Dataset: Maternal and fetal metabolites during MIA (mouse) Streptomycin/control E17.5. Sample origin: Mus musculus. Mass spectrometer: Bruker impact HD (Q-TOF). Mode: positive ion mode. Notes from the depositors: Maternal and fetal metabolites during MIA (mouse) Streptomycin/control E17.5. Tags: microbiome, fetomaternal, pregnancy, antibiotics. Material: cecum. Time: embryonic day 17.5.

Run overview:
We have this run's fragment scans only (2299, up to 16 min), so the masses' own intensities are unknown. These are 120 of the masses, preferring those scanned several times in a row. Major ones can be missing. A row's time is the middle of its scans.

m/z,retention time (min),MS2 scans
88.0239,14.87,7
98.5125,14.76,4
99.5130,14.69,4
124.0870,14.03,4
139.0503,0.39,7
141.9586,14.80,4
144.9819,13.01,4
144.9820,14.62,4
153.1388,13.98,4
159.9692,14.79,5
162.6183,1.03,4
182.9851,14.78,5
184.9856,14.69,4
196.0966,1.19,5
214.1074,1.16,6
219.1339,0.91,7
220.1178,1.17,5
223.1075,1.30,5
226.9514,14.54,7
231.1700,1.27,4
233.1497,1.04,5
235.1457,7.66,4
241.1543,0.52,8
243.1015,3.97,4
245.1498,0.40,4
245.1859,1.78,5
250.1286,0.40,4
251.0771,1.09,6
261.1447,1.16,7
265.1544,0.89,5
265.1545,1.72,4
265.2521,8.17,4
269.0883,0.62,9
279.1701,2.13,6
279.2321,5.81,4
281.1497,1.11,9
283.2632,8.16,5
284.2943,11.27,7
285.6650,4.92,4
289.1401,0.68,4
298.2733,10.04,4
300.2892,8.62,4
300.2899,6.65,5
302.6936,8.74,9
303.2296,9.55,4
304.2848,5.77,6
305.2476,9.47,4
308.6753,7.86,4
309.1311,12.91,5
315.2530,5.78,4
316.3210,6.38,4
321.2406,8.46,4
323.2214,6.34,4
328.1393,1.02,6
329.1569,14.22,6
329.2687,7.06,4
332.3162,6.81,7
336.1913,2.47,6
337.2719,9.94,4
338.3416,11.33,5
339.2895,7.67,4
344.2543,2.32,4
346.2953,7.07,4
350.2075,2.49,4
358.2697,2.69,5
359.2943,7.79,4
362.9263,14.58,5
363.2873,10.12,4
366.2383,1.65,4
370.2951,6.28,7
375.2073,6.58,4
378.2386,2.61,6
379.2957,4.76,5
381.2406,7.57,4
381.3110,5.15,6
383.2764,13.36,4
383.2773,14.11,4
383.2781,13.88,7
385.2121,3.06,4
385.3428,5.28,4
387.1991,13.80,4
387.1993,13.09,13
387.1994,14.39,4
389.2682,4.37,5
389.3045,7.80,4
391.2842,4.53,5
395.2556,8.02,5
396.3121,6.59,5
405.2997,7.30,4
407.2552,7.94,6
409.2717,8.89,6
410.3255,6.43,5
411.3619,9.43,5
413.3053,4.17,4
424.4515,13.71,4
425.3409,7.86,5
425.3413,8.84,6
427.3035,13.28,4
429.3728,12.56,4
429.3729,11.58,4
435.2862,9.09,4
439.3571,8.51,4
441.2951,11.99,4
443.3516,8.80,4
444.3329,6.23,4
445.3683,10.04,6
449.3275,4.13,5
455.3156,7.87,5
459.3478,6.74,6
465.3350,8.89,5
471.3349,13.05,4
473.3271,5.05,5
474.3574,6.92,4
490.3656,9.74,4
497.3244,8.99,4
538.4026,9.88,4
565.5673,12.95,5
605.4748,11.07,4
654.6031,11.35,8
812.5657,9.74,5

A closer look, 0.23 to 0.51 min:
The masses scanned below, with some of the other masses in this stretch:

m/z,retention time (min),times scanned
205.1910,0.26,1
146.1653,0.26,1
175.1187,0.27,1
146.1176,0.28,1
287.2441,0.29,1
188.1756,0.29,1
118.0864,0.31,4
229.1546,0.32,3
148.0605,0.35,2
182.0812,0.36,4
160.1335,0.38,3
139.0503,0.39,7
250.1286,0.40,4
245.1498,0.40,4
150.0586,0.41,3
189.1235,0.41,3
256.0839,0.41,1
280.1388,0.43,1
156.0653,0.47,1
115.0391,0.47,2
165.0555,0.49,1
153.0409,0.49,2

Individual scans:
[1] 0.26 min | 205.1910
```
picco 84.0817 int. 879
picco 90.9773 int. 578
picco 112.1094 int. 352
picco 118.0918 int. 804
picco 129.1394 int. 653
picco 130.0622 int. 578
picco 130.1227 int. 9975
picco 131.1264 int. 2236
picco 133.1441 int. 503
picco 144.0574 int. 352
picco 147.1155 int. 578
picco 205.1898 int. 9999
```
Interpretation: Tentative composition C10H25N2O2+. The call may need more than this one scan.
Possible structures for C10H24N2O2 [M+H]+ (probability):
- 3-[4-(3-hydroxypropylamino)butylamino]propan-1-ol, OCCCNCCCCNCCCO: 0.47
- none of these: 0.53
Fragment ions:
- 205.1898 = C10H25N2O2+ (precursor)
- 130.1227 = C7H16NO+
- 129.1394 = C7H17N2+
- 84.0817 = C5H10N+

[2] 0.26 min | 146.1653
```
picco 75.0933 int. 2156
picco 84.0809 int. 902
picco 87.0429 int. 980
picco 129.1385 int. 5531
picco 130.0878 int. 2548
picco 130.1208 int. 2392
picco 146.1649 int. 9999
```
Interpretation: Likely spermidine, NCCCCNCCCN (C7H19N3, [M+H]+).

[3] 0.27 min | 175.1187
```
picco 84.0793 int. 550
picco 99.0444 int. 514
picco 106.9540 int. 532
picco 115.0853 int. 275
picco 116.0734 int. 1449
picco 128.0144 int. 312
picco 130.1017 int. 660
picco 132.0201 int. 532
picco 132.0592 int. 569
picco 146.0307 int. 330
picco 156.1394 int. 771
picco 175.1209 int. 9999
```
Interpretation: Fragments with one fitting formula: 115.0853 C5H11N2O+.

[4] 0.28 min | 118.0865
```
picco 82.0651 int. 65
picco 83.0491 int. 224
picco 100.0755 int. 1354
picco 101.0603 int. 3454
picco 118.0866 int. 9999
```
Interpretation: Composition C5H12NO2+; not identified further.
Fragment ions:
- 118.0866 = C5H12NO2+ (precursor)
- 101.0603 = C5H9O2+
- 100.0755 = C5H10NO+
- 83.0491 = C5H7O+

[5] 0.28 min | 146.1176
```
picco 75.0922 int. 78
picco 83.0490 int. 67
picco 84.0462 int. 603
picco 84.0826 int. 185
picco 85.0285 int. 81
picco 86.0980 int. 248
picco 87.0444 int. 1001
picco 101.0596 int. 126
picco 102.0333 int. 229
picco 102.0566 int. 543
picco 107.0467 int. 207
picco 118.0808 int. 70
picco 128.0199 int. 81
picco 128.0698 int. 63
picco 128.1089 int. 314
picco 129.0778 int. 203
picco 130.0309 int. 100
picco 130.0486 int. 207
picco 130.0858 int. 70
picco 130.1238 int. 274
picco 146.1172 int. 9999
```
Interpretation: Composition C7H16NO2+; not identified further. This scan alone may not settle the call.

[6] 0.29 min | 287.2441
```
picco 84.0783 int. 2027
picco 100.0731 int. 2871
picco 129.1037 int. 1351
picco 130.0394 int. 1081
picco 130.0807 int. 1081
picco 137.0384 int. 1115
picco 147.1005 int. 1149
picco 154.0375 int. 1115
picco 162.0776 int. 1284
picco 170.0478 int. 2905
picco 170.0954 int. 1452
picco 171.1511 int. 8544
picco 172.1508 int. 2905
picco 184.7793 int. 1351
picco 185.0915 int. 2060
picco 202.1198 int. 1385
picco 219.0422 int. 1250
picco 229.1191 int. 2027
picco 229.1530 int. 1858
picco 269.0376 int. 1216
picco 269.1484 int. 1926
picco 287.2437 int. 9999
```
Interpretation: Tentative composition C14H31N4O2+.

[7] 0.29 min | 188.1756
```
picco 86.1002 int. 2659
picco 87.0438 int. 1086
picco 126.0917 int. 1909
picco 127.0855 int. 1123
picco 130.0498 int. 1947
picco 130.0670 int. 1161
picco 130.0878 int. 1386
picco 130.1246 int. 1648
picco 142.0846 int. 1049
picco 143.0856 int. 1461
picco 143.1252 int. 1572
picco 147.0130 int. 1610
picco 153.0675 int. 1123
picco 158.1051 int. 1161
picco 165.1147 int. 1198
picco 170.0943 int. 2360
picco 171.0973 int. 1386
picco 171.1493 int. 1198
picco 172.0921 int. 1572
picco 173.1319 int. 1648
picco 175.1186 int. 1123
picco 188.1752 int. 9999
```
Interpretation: Tentative composition C9H22N3O+. This scan alone may not settle the call.

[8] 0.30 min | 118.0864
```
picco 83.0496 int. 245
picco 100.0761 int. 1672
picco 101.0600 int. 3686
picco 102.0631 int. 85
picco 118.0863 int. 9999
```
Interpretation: Composition C5H12NO2+; not identified further.
Fragment ions:
- 118.0863 = C5H12NO2+ (precursor)
- 101.0600 = C5H9O2+
- 100.0761 = C5H10NO+
- 83.0496 = C5H7O+

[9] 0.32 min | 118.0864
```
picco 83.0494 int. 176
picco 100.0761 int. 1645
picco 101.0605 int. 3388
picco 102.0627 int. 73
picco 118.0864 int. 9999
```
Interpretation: Composition C5H12NO2+; not identified further.
Fragment ions:
- 118.0864 = C5H12NO2+ (precursor)
- 101.0605 = C5H9O2+
- 100.0761 = C5H10NO+
- 83.0494 = C5H7O+

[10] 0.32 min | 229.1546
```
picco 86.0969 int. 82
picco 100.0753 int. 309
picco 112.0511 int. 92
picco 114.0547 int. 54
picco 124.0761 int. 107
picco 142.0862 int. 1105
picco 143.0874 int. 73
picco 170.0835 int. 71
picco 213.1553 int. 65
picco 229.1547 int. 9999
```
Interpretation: [M]+ of C11H21N2O3; best candidate, uncertain: Tmap, CC(C(=O)N1CCCC1C(=O)[O-])[N+](C)(C)C.
Possible structures (probability):
- Tmap, CC(C(=O)N1CCCC1C(=O)[O-])[N+](C)(C)C as [M]+: 0.64
- C[N+](C)(C)CCC(=O)N1CCCC1C(=O)O as [M]+ (in silico): 0.03
- none of these: 0.33
Fragment ions:
- 229.1547 = C11H21N2O3+ (precursor)
- 142.0862 = C7H12NO2+
- 124.0761 = C7H10NO+
- 114.0547 = C5H8NO2+
- 100.0753 = C5H10NO+
- 86.0969 = C5H12N+

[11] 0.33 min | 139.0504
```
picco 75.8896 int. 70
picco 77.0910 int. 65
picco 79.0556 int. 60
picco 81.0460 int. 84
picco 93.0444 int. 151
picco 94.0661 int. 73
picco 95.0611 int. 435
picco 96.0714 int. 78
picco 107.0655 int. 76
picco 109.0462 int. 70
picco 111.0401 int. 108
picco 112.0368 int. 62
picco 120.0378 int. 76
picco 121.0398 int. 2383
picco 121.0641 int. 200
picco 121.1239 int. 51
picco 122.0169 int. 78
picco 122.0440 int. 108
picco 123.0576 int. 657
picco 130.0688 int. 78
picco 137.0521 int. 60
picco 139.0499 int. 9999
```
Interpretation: Ion C6H7N2O2+, likely [M+H]+ of C6H6N2O2; structure open. This scan alone may not settle the call.
Possible structures for C6H6N2O2 [M+H]+ (probability):
- Urocanic acid, O=C(O)C=Cc1cnc[nH]1: 0.31
- 2-aminonicotinic acid, Nc1ncccc1C(=O)O: 0.05
- 4-aminonicotinic acid, Nc1ccncc1C(=O)O: 0.05
- none of these: 0.59
Fragment ions:
- 139.0499 = C6H7N2O2+ (precursor)
- 121.0398 = C6H5N2O+
- 95.0611 = C5H7N2+
- 93.0444 = C5H5N2+

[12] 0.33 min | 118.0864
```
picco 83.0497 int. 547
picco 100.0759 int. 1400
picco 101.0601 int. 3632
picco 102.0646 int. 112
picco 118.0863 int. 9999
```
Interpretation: Composition C5H12NO2+; not identified further.
Fragment ions:
- 118.0863 = C5H12NO2+ (precursor)
- 101.0601 = C5H9O2+
- 100.0759 = C5H10NO+
- 83.0497 = C5H7O+

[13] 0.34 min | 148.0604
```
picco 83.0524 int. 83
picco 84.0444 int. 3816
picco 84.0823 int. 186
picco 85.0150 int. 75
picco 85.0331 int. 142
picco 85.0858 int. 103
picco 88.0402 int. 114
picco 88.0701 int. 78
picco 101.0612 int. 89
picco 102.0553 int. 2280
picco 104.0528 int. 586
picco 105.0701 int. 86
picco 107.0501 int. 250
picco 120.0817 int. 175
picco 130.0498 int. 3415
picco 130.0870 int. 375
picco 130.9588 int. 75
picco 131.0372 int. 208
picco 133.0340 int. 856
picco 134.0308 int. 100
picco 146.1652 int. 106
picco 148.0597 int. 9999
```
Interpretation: [M+H]+ of C5H9NO4: glutamic acid, NC(CCC(=O)O)C(=O)O. Likely class: Carboxylic acids and derivatives.
Possible structures for C5H9NO4 [M+H]+ (probability):
- glutamic acid, NC(CCC(=O)O)C(=O)O: 0.93
- none of these: 0.07
Fragment ions:
- 148.0597 = C5H10NO4+ (precursor)
- 130.0498 = C5H8NO3+
- 102.0553 = C4H8NO2+
- 84.0444 = C4H6NO+

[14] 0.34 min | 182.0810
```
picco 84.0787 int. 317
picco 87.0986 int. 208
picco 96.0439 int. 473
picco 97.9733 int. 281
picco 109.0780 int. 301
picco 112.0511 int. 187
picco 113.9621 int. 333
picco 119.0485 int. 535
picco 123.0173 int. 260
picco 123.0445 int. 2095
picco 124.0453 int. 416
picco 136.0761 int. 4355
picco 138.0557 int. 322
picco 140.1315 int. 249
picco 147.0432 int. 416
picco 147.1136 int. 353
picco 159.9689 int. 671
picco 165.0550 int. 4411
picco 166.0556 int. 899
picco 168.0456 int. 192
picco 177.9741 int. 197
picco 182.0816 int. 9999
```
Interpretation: Likely Tyrosine, NC(Cc1ccc(O)cc1)C(=O)O (C9H11NO3, [M+H]+). Likely class: Carboxylic acids and derivatives.
Possible structures for C9H11NO3 [M+H]+ (probability):
- Tyrosine, NC(Cc1ccc(O)cc1)C(=O)O: 0.90
- none of these: 0.10
Fragment ions:
- 182.0816 = C9H12NO3+ (precursor)
- 165.0550 = C9H9O3+
- 147.0432 = C9H7O2+
- 138.0557 = C7H8NO2+
- 136.0761 = C8H10NO+ tyrosine immonium
- 123.0445 = C7H7O2+
- 119.0485 = C8H7O+
- 96.0439 = C5H6NO+

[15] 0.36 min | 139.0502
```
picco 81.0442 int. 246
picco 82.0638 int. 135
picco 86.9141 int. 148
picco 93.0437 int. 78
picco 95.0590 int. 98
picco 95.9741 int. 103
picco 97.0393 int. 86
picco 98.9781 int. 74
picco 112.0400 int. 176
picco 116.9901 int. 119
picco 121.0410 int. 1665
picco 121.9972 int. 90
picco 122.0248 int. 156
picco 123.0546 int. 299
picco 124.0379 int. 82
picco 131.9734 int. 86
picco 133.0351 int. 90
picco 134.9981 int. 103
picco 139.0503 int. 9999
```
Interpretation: Ion C6H7N2O2+, likely [M+H]+ of C6H6N2O2; structure open.
Possible structures for C6H6N2O2 [M+H]+ (probability):
- Urocanic acid, O=C(O)C=Cc1cnc[nH]1: 0.34
- 2-aminonicotinic acid, Nc1ncccc1C(=O)O: 0.05
- 4-aminonicotinic acid, Nc1ccncc1C(=O)O: 0.05
- none of these: 0.56
Fragment ions:
- 139.0503 = C6H7N2O2+ (precursor)
- 122.0248 = C6H4NO2+
- 121.0410 = C6H5N2O+
- 112.0400 = C5H6NO2+
- 97.0393 = C4H5N2O+
- 93.0437 = C5H5N2+
- 81.0442 = C4H5N2+

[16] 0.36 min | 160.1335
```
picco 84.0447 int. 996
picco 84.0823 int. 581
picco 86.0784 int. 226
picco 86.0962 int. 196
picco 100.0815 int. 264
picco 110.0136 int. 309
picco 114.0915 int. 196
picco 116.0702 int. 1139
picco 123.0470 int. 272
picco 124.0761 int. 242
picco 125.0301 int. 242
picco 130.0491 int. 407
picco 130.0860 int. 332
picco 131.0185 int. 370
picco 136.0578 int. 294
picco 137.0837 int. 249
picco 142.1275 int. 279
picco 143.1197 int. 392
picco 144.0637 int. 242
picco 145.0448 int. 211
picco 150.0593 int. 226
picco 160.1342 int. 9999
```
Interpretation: Composition C8H18NO2+; not identified further.

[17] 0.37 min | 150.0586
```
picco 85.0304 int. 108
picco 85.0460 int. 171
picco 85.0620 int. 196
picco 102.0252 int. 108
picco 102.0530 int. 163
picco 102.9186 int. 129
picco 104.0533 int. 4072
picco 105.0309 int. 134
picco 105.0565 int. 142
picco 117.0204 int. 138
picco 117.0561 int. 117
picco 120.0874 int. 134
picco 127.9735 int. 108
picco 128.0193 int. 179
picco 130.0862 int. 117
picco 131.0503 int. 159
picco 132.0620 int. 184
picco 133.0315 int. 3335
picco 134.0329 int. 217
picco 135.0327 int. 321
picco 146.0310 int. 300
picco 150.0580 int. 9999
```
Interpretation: Likely Methionine, CSCCC(N)C(=O)O (C5H11NO2S, [M+H]+). Likely class: Carboxylic acids and derivatives. This scan alone may not settle the call.
Possible structures for C5H11NO2S [M+H]+ (probability):
- Methionine, CSCCC(N)C(=O)O: 0.85
- none of these: 0.15
Fragment ions:
- 150.0580 = C5H12NO2S+ (precursor)
- 133.0315 = C5H9O2S+
- 104.0533 = C4H10NS+

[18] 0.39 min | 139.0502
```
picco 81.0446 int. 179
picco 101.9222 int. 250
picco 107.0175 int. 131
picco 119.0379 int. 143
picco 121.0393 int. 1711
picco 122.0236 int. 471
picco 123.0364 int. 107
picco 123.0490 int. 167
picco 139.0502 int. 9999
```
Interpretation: Ion C6H7N2O2+, likely [M+H]+ of C6H6N2O2; structure open.
Possible structures for C6H6N2O2 [M+H]+ (probability):
- 6-aminonicotinic acid, Nc1ccc(C(=O)O)cn1: 0.43
- Urocanic acid, O=C(O)C=Cc1cnc[nH]1: 0.07
- N=c1c(=N)c(=CO)c1=CO: 0.06
- O=C(CO)c1cnccn1 (in silico): 0.03
- none of these: 0.41
Fragment ions:
- 139.0502 = C6H7N2O2+ (precursor)
- 122.0236 = C6H4NO2+
- 121.0393 = C6H5N2O+
- 81.0446 = C4H5N2+

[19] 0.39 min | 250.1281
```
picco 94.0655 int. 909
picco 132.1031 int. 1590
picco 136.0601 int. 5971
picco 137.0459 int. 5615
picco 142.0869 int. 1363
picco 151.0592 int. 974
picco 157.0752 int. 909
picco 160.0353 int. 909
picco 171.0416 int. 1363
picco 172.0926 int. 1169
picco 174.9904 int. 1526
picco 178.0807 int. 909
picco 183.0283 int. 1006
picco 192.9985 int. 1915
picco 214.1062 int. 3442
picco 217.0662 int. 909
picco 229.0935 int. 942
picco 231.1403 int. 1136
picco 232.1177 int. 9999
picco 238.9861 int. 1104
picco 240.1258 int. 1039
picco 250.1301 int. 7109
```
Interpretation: Ion C10H20NO6+, likely [M+H]+ of C10H19NO6; structure open. This scan alone may not settle the call.
Possible structures for C10H19NO6 [M+H]+ (probability):
- O=C(O)CCCCNCC(=O)C(O)C(O)CO (in silico): 0.10
- O=C(O)CCCCNCC1(O)OCC(O)C1O: 0.03
- none of these: 0.87
Fragment ions:
- 250.1301 = C10H20NO6+ (precursor)
- 232.1177 = C10H18NO5+
- 214.1062 = C10H16NO4+
- 151.0592 = C5H11O5+
- 142.0869 = C7H12NO2+
- 136.0601 = C4H10NO4+
- 132.1031 = C6H14NO2+
- 94.0655 = C6H8N+

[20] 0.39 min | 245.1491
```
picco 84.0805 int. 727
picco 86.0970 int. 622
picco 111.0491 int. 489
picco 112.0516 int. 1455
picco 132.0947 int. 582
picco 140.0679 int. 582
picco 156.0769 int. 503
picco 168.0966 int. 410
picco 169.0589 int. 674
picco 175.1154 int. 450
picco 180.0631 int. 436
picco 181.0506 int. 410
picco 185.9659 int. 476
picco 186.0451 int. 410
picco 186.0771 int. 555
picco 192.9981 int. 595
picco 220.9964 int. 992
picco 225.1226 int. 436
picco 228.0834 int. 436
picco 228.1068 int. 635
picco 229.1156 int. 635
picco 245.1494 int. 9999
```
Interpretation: Tentative composition C11H21N2O4+. The call may need more than this one scan.

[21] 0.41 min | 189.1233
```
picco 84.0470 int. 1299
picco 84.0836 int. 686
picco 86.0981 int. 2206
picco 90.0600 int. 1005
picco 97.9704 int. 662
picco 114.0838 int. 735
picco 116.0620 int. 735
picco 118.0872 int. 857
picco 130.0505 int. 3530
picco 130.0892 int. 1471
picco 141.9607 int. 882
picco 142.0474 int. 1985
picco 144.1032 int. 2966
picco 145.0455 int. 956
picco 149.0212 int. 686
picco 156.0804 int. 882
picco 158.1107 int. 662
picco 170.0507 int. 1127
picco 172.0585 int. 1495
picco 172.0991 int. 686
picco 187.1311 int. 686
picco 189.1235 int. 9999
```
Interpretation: Ion C8H17N2O3+, likely [M+H]+ of C8H16N2O3; structure open.

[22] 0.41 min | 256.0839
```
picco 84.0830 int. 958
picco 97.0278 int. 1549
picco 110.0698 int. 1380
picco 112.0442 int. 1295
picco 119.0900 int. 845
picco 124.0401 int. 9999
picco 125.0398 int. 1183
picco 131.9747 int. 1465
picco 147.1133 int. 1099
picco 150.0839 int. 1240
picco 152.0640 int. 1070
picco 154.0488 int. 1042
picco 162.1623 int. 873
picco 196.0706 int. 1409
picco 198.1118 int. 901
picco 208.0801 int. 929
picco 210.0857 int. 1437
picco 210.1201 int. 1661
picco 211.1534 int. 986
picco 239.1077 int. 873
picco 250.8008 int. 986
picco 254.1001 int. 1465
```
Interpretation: Precursor loses C5H8O4 to 124.0401. Fragments with one fitting formula: 124.0401 C6H6NO2+. Formula candidates: C11H14NO6+ 0.09.

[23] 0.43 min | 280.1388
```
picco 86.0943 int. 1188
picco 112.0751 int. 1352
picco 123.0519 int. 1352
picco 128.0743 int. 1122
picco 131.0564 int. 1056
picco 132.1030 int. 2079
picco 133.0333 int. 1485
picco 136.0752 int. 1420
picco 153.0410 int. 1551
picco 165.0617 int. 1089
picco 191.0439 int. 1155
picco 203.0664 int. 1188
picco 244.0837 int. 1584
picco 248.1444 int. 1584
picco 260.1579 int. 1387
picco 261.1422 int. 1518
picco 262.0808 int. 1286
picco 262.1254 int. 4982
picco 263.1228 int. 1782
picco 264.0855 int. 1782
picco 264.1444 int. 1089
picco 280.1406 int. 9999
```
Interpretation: Tentative composition C11H22NO7+. This scan alone may not settle the call.

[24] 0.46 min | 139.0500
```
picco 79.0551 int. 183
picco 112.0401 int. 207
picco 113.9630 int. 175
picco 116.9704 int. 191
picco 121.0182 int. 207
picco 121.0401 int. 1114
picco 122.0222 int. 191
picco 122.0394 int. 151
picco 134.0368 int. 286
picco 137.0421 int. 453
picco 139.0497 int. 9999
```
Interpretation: Ion C6H7N2O2+, likely [M+H]+ of C6H6N2O2; structure open.

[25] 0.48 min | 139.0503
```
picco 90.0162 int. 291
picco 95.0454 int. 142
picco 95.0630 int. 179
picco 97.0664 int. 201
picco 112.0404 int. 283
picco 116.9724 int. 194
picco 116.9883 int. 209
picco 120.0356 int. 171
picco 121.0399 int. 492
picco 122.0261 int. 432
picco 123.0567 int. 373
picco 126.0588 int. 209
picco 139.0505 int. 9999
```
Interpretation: Ion C6H7N2O2+, likely [M+H]+ of C6H6N2O2; structure open.

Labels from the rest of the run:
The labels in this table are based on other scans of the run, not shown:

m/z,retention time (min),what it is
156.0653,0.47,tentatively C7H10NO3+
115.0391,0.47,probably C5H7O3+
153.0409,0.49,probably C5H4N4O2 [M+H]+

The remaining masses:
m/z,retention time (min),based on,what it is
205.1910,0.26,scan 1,tentatively C10H25N2O2+
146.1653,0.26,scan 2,"likely spermidine, C7H19N3 [M+H]+"
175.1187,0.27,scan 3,unlabelled
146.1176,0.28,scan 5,probably C7H16NO2+
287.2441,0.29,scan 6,tentatively C14H31N4O2+
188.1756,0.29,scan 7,tentatively C9H22N3O+
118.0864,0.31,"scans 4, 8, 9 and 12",C5H12NO2+
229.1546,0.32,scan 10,"tentatively Tmap, C11H21N2O3 [M]+"
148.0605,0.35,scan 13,"glutamic acid, C5H9NO4 [M+H]+"
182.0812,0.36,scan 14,"likely Tyrosine, C9H11NO3 [M+H]+"
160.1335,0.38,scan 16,probably C8H18NO2+
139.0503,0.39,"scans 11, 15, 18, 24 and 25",probably C6H6N2O2 [M+H]+
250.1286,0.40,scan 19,probably C10H19NO6 [M+H]+
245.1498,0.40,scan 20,tentatively C11H21N2O4+
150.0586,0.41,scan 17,"likely Methionine, C5H11NO2S [M+H]+"
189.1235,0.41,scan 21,probably C8H16N2O3 [M+H]+
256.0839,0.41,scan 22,unlabelled
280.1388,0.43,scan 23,tentatively C11H22NO7+
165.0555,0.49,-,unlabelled